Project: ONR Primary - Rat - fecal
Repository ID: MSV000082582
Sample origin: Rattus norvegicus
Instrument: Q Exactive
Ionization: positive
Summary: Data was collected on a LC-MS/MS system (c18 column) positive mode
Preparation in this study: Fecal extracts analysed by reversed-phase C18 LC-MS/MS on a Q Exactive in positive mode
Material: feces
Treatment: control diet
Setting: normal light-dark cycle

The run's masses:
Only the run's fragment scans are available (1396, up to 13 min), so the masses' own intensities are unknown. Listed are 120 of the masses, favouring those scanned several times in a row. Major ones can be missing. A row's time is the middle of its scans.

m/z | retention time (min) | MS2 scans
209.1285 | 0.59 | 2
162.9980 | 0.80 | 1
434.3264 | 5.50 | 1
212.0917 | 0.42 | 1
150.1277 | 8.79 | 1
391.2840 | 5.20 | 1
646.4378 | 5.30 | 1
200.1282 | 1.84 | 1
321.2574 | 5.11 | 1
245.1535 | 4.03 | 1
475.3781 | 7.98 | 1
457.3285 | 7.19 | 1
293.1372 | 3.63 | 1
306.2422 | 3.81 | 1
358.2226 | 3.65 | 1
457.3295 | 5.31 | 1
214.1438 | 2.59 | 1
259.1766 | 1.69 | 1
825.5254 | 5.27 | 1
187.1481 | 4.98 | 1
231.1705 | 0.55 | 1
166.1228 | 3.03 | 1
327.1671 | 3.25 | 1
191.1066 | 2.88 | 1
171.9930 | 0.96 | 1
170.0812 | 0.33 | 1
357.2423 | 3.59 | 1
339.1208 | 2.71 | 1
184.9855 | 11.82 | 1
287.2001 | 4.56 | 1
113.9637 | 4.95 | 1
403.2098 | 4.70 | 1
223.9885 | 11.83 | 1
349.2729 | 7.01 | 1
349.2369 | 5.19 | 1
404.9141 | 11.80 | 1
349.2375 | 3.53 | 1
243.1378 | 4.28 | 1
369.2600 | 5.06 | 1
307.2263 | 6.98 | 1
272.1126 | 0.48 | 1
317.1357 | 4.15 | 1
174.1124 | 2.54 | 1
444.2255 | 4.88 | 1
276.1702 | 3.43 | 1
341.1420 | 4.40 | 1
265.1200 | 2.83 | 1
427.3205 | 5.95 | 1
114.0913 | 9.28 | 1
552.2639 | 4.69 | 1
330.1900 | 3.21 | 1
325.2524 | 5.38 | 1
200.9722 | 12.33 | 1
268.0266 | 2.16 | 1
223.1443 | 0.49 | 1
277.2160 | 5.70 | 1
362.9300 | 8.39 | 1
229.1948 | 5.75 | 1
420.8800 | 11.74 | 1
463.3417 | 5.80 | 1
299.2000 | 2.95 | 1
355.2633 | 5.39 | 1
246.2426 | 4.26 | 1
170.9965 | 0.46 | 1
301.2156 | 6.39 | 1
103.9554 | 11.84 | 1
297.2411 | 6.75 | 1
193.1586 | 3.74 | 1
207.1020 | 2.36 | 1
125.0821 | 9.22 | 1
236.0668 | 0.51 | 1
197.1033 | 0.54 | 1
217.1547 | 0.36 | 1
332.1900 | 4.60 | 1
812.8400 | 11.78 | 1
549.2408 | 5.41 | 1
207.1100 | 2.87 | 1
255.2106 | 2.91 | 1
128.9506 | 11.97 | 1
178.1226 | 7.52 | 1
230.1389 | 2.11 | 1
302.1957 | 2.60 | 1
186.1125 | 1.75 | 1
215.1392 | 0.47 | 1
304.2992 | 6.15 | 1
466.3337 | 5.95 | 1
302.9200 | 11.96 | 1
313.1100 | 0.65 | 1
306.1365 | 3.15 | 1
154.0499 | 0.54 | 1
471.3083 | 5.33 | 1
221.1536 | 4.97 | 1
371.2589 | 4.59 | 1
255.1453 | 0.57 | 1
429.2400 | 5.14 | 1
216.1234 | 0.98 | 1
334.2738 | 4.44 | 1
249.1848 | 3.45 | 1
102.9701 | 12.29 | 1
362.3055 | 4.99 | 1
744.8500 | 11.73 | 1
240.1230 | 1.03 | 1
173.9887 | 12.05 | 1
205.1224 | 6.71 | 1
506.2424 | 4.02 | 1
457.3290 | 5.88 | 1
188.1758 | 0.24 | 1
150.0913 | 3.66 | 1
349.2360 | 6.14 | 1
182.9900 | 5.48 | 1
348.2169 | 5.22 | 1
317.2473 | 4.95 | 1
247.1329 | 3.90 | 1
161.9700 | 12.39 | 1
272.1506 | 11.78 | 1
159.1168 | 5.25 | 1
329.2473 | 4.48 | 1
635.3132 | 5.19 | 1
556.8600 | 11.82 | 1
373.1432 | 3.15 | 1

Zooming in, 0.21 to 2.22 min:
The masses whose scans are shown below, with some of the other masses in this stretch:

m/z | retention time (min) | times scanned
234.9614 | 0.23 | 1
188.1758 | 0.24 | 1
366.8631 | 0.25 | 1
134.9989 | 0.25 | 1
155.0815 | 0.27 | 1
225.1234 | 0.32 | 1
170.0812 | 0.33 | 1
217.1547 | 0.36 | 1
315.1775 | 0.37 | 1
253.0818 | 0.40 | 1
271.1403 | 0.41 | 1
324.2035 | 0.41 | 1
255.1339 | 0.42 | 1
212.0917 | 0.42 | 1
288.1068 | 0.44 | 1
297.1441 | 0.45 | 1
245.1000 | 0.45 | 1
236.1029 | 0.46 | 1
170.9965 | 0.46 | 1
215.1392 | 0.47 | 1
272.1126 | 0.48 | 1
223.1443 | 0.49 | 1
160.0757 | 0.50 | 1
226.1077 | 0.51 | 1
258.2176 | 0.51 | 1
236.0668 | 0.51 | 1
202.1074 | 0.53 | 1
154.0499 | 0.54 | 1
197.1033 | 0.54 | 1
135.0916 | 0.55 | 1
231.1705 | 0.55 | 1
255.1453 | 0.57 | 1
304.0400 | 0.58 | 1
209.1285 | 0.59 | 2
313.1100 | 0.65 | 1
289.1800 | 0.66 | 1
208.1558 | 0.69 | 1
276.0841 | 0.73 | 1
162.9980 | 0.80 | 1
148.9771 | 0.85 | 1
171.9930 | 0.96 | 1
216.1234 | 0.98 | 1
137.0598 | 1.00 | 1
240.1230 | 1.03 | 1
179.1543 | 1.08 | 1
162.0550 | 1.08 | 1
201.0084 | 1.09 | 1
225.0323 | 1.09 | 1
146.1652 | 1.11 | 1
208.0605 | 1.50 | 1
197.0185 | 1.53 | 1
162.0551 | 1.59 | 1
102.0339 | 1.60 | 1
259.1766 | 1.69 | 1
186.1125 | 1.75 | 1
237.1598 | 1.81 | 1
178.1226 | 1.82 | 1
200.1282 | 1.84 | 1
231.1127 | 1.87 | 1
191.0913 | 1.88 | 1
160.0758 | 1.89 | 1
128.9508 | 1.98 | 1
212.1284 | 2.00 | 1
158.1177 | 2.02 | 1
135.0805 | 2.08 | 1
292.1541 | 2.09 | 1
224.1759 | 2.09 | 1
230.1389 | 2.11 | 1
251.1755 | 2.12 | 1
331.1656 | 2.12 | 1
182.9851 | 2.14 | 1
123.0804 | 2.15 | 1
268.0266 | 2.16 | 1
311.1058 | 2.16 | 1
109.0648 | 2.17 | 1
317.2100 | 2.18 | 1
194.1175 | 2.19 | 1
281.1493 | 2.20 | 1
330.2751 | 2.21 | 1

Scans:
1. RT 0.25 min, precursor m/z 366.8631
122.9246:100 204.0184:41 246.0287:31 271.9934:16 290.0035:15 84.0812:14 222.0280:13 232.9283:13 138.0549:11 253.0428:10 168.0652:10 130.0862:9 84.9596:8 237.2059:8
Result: Fragments with one fitting formula: 138.0549 C7H8NO2+, 84.0812 C5H10N+.

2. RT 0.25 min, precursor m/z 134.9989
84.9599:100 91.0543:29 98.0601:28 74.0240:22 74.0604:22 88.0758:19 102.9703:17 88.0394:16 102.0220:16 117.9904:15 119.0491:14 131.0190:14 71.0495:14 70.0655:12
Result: Best ion formula, uncertain: C4H4N2NaS+. Possibly formed in the source. Some main peaks are unassigned, so the spectrum may be mixed.

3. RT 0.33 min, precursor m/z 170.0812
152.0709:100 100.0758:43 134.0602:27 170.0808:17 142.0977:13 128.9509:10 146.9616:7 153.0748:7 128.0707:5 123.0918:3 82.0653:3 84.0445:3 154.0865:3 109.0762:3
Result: Composition C8H12NO3+; not identified further.
Peak assignments:
- 100.0758 C5H10NO+ loss of C3H2O2
- 128.0707 C6H10NO2+ loss of C2H2O
- 134.0602 C8H8NO+ loss of 2 H2O
- 152.0709 C8H10NO2+ loss of H2O
- 170.0808 C8H12NO3+ precursor

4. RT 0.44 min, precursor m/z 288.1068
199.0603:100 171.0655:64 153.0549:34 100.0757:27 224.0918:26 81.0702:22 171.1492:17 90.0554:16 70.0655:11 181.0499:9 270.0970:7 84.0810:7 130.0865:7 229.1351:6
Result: Likely formula C12H17NO7 ([M+H]+, ion C12H18NO7+). Class: Carboxylic acids and derivatives.
Peak assignments:
- 70.0655 C4H8N+
- 81.0702 C6H9+
- 84.0810 C5H10N+
- 90.0554 C3H8NO2+
- 100.0757 C5H10NO+
- 130.0865 C6H12NO2+
- 153.0549 C8H9O3+
- 171.0655 C8H11O4+
- 181.0499 C9H9O4+
- 199.0603 C9H11O5+ loss of C3H7NO2
- 224.0918 C11H14NO4+ loss of CH2O2 + H2O
- 270.0970 C12H16NO6+ loss of H2O

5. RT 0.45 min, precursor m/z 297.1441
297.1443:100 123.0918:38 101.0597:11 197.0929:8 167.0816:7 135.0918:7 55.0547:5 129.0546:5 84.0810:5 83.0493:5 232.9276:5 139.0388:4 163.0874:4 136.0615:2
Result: Ion C14H21N2O5+; neutral C14H20N2O5, RDBE 6; structure open.
Peak assignments:
- 55.0547 C4H7+
- 83.0493 C5H7O+
- 84.0810 C5H10N+
- 101.0597 C5H9O2+
- 123.0918 C7H11N2+
- 129.0546 C6H9O3+
- 135.0918 C8H11N2+
- 136.0615 C4H10NO4+
- 139.0388 C7H7O3+
- 163.0874 C9H11N2O+
- 167.0816 C8H11N2O2+
- 197.0929 C9H13N2O3+
- 297.1443 C14H21N2O5+ precursor

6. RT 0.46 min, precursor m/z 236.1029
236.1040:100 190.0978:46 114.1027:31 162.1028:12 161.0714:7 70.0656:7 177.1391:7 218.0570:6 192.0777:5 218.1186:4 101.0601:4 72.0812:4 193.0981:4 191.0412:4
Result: Likely formula C11H13N3O3 ([M+H]+, ion C11H14N3O3+).
Peak assignments:
- 70.0656 C4H8N+
- 72.0812 C4H10N+
- 101.0601 C5H9O2+
- 161.0714 C9H9N2O+ loss of C2H5NO2
- 162.1028 C9H12N3+ loss of C2H2O3
- 190.0978 C10H12N3O+ loss of CH2O2
- 192.0777 C9H10N3O2+ loss of C2H4O
- 193.0981 C10H13N2O2+ loss of HNCO
- 236.1040 C11H14N3O3+ precursor

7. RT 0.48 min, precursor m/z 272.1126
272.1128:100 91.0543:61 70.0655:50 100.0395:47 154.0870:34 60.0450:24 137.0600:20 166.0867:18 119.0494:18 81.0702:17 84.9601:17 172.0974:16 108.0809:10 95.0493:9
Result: Best ion formula, uncertain: C12H18NO6+. This ion alone may not settle the call.
Peak assignments:
- 60.0450 C2H6NO+
- 70.0655 C4H8N+
- 81.0702 C6H9+
- 91.0543 C7H7+
- 95.0493 C6H7O+
- 100.0395 C4H6NO2+
- 108.0809 C7H10N+
- 119.0494 C8H7O+
- 137.0600 C8H9O2+
- 154.0870 C8H12NO2+
- 166.0867 C9H12NO2+
- 172.0974 C8H14NO3+
- 272.1128 C12H18NO6+ precursor

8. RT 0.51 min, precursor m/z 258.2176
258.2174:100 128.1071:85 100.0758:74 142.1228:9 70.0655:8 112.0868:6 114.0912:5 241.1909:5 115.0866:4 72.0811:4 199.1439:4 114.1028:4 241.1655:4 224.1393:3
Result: Likely formula C13H27N3O2 ([M+H]+, ion C13H28N3O2+).
Peak assignments:
- 70.0655 C4H8N+
- 72.0811 C4H10N+
- 100.0758 C5H10NO+
- 112.0868 C5H10N3+
- 114.0912 C6H12NO+
- 114.1028 C5H12N3+
- 115.0866 C5H11N2O+
- 128.1071 C7H14NO+
- 142.1228 C8H16NO+
- 199.1439 C10H19N2O2+ loss of C3H9N
- 241.1909 C13H25N2O2+ loss of NH3
- 258.2174 C13H28N3O2+ precursor
Chance of each structure for C13H27N3O2 [M+H]+:
- CCCC(=O)NCCCCNCCCNC(C)=O (in silico), p=12%
- CCCC(=O)NCCCNCCCCNC(C)=O (in silico), p=7%
- not listed, p=81%

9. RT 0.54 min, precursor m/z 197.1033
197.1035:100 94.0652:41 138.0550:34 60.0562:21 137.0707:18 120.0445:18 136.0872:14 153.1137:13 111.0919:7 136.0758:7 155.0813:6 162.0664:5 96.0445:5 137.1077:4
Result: Best ion formula, uncertain: C8H13N4O2+.
Peak assignments:
- 94.0652 C6H8N+
- 96.0445 C5H6NO+
- 111.0919 C6H11N2+ loss of C2H2N2O2
- 120.0445 C7H6NO+ loss of CH7N3O
- 136.0872 C7H10N3+ loss of CH3NO2
- 137.0707 C7H9N2O+ loss of CH4N2O
- 138.0550 C7H8NO2+ loss of CH5N3
- 153.1137 C7H13N4+ loss of CO2
- 155.0813 C7H11N2O2+ loss of CH2N2
- 162.0664 C8H8N3O+ loss of H2O + NH3
- 197.1035 C8H13N4O2+ precursor

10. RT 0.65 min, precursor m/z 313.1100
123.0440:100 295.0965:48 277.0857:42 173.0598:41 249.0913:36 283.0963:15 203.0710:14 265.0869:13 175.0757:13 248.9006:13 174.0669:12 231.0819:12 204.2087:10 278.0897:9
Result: Fragments with one fitting formula: 123.0440 C7H7O2+.

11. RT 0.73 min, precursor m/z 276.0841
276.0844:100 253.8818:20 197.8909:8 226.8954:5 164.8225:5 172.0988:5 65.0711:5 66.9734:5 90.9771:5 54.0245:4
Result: Best ion formula, uncertain: C12H15NNaO5+. This ion alone may not settle the call.

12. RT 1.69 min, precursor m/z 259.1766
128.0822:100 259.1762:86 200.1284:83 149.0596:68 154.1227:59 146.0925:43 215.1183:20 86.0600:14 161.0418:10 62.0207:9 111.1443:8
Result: Likely formula C11H22N4O3 ([M+H]+, ion C11H23N4O3+). Class: Carboxylic acids and derivatives.
Peak assignments:
- 86.0600 C4H8NO+
- 128.0822 C5H10N3O+
- 146.0925 C5H12N3O2+
- 154.1227 C9H16NO+
- 200.1284 C10H18NO3+ loss of CH5N3
- 259.1762 C11H23N4O3+ precursor

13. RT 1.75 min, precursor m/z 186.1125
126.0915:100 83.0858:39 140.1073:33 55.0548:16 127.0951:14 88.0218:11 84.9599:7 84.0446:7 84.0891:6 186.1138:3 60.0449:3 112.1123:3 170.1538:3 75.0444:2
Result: Likely formula C9H15NO3 ([M+H]+, ion C9H16NO3+).
Peak assignments:
- 55.0548 C4H7+
- 83.0858 C6H11+
- 84.0446 C4H6NO+
- 126.0915 C7H12NO+ loss of C2H4O2
- 140.1073 C8H14NO+ loss of CH2O2
- 186.1138 C9H16NO3+ precursor

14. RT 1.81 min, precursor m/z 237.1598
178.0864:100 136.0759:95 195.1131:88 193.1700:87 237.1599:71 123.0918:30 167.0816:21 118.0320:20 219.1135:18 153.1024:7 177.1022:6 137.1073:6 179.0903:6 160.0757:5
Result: Composition C13H21N2O2+; not identified further.
Peak assignments:
- 123.0918 C7H11N2+
- 136.0759 C8H10NO+
- 137.1073 C8H13N2+
- 153.1024 C8H13N2O+ loss of C5H8O
- 160.0757 C10H10NO+
- 167.0816 C8H11N2O2+ loss of C5H10
- 177.1022 C10H13N2O+ loss of C3H8O
- 178.0864 C10H12NO2+ loss of C3H9N
- 193.1700 C12H21N2+ loss of CO2
- 195.1131 C10H15N2O2+ loss of C3H6
- 237.1599 C13H21N2O2+ precursor

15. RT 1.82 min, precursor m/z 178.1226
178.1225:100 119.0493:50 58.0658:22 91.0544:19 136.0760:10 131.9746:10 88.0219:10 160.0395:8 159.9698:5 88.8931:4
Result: Composition C11H16NO+; not identified further.
Peak assignments:
- 58.0658 C3H8N+
- 91.0544 C7H7+ loss of C4H9NO
- 119.0493 C8H7O+ loss of C3H9N
- 136.0760 C8H10NO+ loss of C3H6
- 178.1225 C11H16NO+ precursor
Chance of each structure for C11H16NO [M]+:
- trimethyl(phenacyl)azanium, C[N+](C)(C)CC(=O)c1ccccc1, p=52%
- not listed, p=48%

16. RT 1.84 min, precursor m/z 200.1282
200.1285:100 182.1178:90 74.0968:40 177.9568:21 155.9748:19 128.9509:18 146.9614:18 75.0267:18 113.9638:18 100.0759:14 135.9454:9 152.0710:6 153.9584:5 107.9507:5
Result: Composition C10H18NO3+; not identified further.
Peak assignments:
- 74.0968 C4H12N+
- 100.0759 C5H10NO+
- 152.0710 C8H10NO2+
- 182.1178 C10H16NO2+ loss of H2O
- 200.1285 C10H18NO3+ precursor

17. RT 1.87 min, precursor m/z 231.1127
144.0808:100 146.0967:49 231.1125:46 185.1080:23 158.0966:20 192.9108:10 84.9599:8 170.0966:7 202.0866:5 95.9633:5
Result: Likely formula C13H14N2O2 ([M+H]+, ion C13H15N2O2+).
Peak assignments:
- 144.0808 C10H10N+ loss of C3H5NO2
- 146.0967 C10H12N+ loss of C3H3NO2
- 158.0966 C11H12N+ loss of C2H3NO2
- 170.0966 C12H12N+ loss of CH3NO2
- 185.1080 C12H13N2+ loss of CH2O2
- 202.0866 C12H12NO2+ loss of CH3N
- 231.1125 C13H15N2O2+ precursor

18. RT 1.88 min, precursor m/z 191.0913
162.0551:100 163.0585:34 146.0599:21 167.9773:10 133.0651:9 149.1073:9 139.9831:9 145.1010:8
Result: No confident match or formula.

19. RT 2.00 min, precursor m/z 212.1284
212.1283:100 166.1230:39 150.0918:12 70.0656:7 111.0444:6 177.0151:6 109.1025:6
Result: Composition C11H18NO3+; not identified further.
Peak assignments:
- 70.0656 C4H8N+
- 111.0444 C6H7O2+
- 150.0918 C9H12NO+ loss of C2H6O2
- 166.1230 C10H16NO+ loss of CH2O2
- 212.1283 C11H18NO3+ precursor

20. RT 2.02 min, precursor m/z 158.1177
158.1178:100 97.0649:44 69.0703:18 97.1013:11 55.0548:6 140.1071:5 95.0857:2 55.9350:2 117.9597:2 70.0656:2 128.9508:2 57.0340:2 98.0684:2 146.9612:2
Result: Composition C8H16NO2+; not identified further.
Peak assignments:
- 55.0548 C4H7+
- 69.0703 C5H9+ loss of C3H7NO2
- 70.0656 C4H8N+ loss of C4H8O2
- 95.0857 C7H11+ loss of CH5NO2
- 97.0649 C6H9O+ loss of C2H7NO
- 97.1013 C7H13+ loss of CH3NO2
- 140.1071 C8H14NO+ loss of H2O
- 158.1178 C8H16NO2+ precursor

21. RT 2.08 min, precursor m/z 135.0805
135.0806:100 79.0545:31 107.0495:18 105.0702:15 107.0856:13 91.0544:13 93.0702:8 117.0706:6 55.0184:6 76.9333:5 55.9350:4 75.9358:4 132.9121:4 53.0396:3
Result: Composition C9H11O+; not identified further.
Peak assignments:
- 53.0396 C4H5+ loss of C5H6O
- 55.0184 C3H3O+ loss of C6H8
- 79.0545 C6H7+ loss of C3H4O
- 91.0544 C7H7+ loss of C2H4O
- 93.0702 C7H9+ loss of C2H2O
- 105.0702 C8H9+ loss of CH2O
- 107.0495 C7H7O+ loss of C2H4
- 107.0856 C8H11+ loss of CO
- 117.0706 C9H9+ loss of H2O
- 135.0806 C9H11O+ precursor

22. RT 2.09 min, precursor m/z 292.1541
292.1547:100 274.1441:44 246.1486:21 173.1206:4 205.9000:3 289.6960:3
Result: Likely formula C16H21NO4 ([M+H]+, ion C16H22NO4+).
Peak assignments:
- 246.1486 C15H20NO2+ loss of CH2O2
- 274.1441 C16H20NO3+ loss of H2O
- 292.1547 C16H22NO4+ precursor
Chance of each structure for C16H21NO4 [M+H]+:
- O=C1CC2CC3C(=O)C4(O)N5CCCC13C4(C2)C(O)CC5, p=21%
- O=C1C=C2C(O)(CCCN3CCC4=CCC(O)CC423)CO1, p=4%
- not listed, p=75%

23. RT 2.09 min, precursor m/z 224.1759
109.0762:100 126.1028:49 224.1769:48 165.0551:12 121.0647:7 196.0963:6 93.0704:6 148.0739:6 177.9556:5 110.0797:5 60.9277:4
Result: Likely formula C12H21N3O ([M+H]+, ion C12H22N3O+).
Peak assignments:
- 93.0704 C7H9+
- 109.0762 C6H9N2+
- 121.0647 C8H9O+
- 126.1028 C6H12N3+ loss of C6H10O
- 224.1769 C12H22N3O+ precursor

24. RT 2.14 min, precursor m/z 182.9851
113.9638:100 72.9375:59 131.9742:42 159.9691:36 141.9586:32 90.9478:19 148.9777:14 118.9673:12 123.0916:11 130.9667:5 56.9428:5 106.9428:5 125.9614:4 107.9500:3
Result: Likely inorganic or metal-containing ion.

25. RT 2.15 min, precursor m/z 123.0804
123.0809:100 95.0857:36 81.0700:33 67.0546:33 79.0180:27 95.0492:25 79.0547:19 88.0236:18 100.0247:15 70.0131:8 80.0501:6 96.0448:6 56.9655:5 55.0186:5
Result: Likely formula C8H10O ([M+H]+, ion C8H11O+).
Peak assignments:
- 55.0186 C3H3O+ loss of C5H8
- 67.0546 C5H7+ loss of C3H4O
- 79.0180 C5H3O+ loss of C3H8
- 79.0547 C6H7+ loss of C2H4O
- 81.0700 C6H9+ loss of C2H2O
- 95.0492 C6H7O+ loss of C2H4
- 95.0857 C7H11+ loss of CO
- 123.0809 C8H11O+ precursor

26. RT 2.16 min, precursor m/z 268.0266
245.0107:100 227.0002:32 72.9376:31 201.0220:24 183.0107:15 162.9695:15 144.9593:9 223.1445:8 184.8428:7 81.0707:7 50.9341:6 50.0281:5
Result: Reads as iron adduct ion (FeC10H14NO4+).

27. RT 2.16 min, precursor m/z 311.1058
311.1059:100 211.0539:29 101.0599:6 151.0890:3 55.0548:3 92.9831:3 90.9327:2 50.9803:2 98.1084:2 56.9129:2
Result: Fragments with one fitting formula: 101.0599 C5H9O2+, 55.0548 C4H7+. Candidate ion formulas, none certain: C22H15O2+ 0.33; C14H19N2O4S+ 0.24.

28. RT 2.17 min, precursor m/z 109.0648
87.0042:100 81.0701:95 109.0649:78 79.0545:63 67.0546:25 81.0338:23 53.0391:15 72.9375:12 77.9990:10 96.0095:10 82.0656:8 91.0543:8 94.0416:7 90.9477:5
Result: Likely formula C7H8O ([M+H]+, ion C7H9O+).
Peak assignments:
- 53.0391 C4H5+ loss of C3H4O
- 67.0546 C5H7+ loss of C2H2O
- 79.0545 C6H7+ loss of CH2O
- 81.0338 C5H5O+ loss of C2H4
- 81.0701 C6H9+ loss of CO
- 91.0543 C7H7+ loss of H2O
- 109.0649 C7H9O+ precursor
Chance of each structure for C7H8O [M+H]+:
- 2-Allylfuran, C=CCc1ccco1, p=6%
- 3-prop-2-enylfuran, C=CCc1ccoc1, p=4%
- not listed, p=90%

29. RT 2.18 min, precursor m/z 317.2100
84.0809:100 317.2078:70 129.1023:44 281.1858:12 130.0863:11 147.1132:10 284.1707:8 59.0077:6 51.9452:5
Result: Fragments with one fitting formula: 129.1023 C6H13N2O+, 84.0809 C5H10N+. Commonly read as 84.0809 (lysine or pipecolate immonium), though other structures fit.

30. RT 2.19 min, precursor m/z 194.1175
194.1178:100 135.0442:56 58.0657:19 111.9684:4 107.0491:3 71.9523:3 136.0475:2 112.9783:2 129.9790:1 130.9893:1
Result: [M]+ of C11H16NO2; a weak lead is (4-carboxyphenyl)methyl-trimethylazanium, C[N+](C)(C)Cc1ccc(C(=O)O)cc1 or something close to it.
Peak assignments:
- 58.0657 C3H8N+
- 107.0491 C7H7O+ loss of C4H9NO
- 135.0442 C8H7O2+ loss of C3H9N
- 194.1178 C11H16NO2+ precursor
Chance of each structure for C11H16NO2 [M]+:
- (4-carboxyphenyl)methyl-trimethylazanium, C[N+](C)(C)Cc1ccc(C(=O)O)cc1, p=48%
- (3-carboxyphenyl)methyl-trimethylazanium, C[N+](C)(C)Cc1cccc(C(=O)O)c1, p=6%
- not listed, p=46%

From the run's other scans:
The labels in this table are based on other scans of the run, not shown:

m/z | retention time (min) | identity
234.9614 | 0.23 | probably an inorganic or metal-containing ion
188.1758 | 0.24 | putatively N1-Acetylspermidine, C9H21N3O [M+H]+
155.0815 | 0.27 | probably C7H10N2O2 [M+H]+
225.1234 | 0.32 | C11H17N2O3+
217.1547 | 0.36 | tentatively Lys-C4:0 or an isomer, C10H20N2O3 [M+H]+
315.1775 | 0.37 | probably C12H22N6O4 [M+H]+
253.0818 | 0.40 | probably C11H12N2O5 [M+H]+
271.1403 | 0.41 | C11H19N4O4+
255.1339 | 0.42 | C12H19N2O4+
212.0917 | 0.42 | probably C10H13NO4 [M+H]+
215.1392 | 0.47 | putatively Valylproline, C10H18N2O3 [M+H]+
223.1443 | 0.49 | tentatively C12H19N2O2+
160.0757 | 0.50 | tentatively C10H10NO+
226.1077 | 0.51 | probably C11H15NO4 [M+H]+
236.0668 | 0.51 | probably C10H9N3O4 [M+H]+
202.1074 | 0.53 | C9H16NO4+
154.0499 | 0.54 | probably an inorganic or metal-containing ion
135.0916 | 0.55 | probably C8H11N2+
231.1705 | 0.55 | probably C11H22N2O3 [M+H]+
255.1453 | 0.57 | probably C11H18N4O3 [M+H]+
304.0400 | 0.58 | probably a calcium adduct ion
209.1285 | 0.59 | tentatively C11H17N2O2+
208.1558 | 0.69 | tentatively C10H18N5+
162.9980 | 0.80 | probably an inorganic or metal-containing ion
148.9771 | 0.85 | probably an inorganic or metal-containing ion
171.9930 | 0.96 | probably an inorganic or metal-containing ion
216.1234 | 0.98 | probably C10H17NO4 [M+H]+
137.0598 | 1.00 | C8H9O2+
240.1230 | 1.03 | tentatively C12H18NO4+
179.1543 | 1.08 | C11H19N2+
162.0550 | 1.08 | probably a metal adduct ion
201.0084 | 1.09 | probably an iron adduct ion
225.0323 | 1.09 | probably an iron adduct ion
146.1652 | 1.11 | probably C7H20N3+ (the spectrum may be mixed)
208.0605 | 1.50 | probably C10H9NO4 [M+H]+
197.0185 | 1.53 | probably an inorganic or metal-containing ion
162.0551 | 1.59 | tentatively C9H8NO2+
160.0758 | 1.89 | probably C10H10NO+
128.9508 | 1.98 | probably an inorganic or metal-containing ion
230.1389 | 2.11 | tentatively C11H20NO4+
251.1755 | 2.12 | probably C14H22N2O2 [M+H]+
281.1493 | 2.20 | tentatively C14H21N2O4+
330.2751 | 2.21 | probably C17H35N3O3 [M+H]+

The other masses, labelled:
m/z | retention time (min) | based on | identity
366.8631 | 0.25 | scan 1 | unlabelled
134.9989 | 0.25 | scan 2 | tentatively C4H4N2NaS+ (the spectrum may be mixed)
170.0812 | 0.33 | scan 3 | C8H12NO3+
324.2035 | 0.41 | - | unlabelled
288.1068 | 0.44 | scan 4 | probably C12H17NO7 [M+H]+
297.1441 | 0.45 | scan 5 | C14H21N2O5+
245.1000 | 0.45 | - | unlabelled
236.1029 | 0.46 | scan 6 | probably C11H13N3O3 [M+H]+
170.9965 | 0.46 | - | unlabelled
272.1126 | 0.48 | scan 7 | tentatively C12H18NO6+
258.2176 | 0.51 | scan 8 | probably C13H27N3O2 [M+H]+
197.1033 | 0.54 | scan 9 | tentatively C8H13N4O2+
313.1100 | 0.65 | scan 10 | unlabelled
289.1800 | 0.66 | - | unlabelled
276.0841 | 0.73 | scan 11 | tentatively C12H15NNaO5+
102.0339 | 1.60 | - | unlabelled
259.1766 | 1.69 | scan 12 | probably C11H22N4O3 [M+H]+
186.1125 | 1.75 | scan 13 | probably C9H15NO3 [M+H]+
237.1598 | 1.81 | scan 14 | C13H21N2O2+
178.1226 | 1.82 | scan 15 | C11H16NO+
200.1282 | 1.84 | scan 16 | C10H18NO3+
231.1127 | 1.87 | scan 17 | probably C13H14N2O2 [M+H]+
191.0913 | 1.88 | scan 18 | unlabelled
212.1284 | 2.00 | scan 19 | C11H18NO3+
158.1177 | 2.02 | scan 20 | C8H16NO2+
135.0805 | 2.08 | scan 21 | C9H11O+
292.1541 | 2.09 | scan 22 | probably C16H21NO4 [M+H]+
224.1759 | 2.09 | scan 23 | probably C12H21N3O [M+H]+
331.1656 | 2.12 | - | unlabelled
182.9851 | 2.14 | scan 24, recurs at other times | probably an inorganic or metal-containing ion (perhaps background, or a peak's tail)
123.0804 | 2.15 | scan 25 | probably C8H10O [M+H]+
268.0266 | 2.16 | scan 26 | probably an iron adduct ion
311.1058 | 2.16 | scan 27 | unlabelled
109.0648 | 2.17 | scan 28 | probably C7H8O [M+H]+
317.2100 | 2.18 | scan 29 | unlabelled
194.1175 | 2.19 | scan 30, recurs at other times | tentatively (4-carboxyphenyl)methyl-trimethylazanium or an isomer, C11H16NO2 [M]+, usually a lab contaminant (perhaps background, or a peak's tail)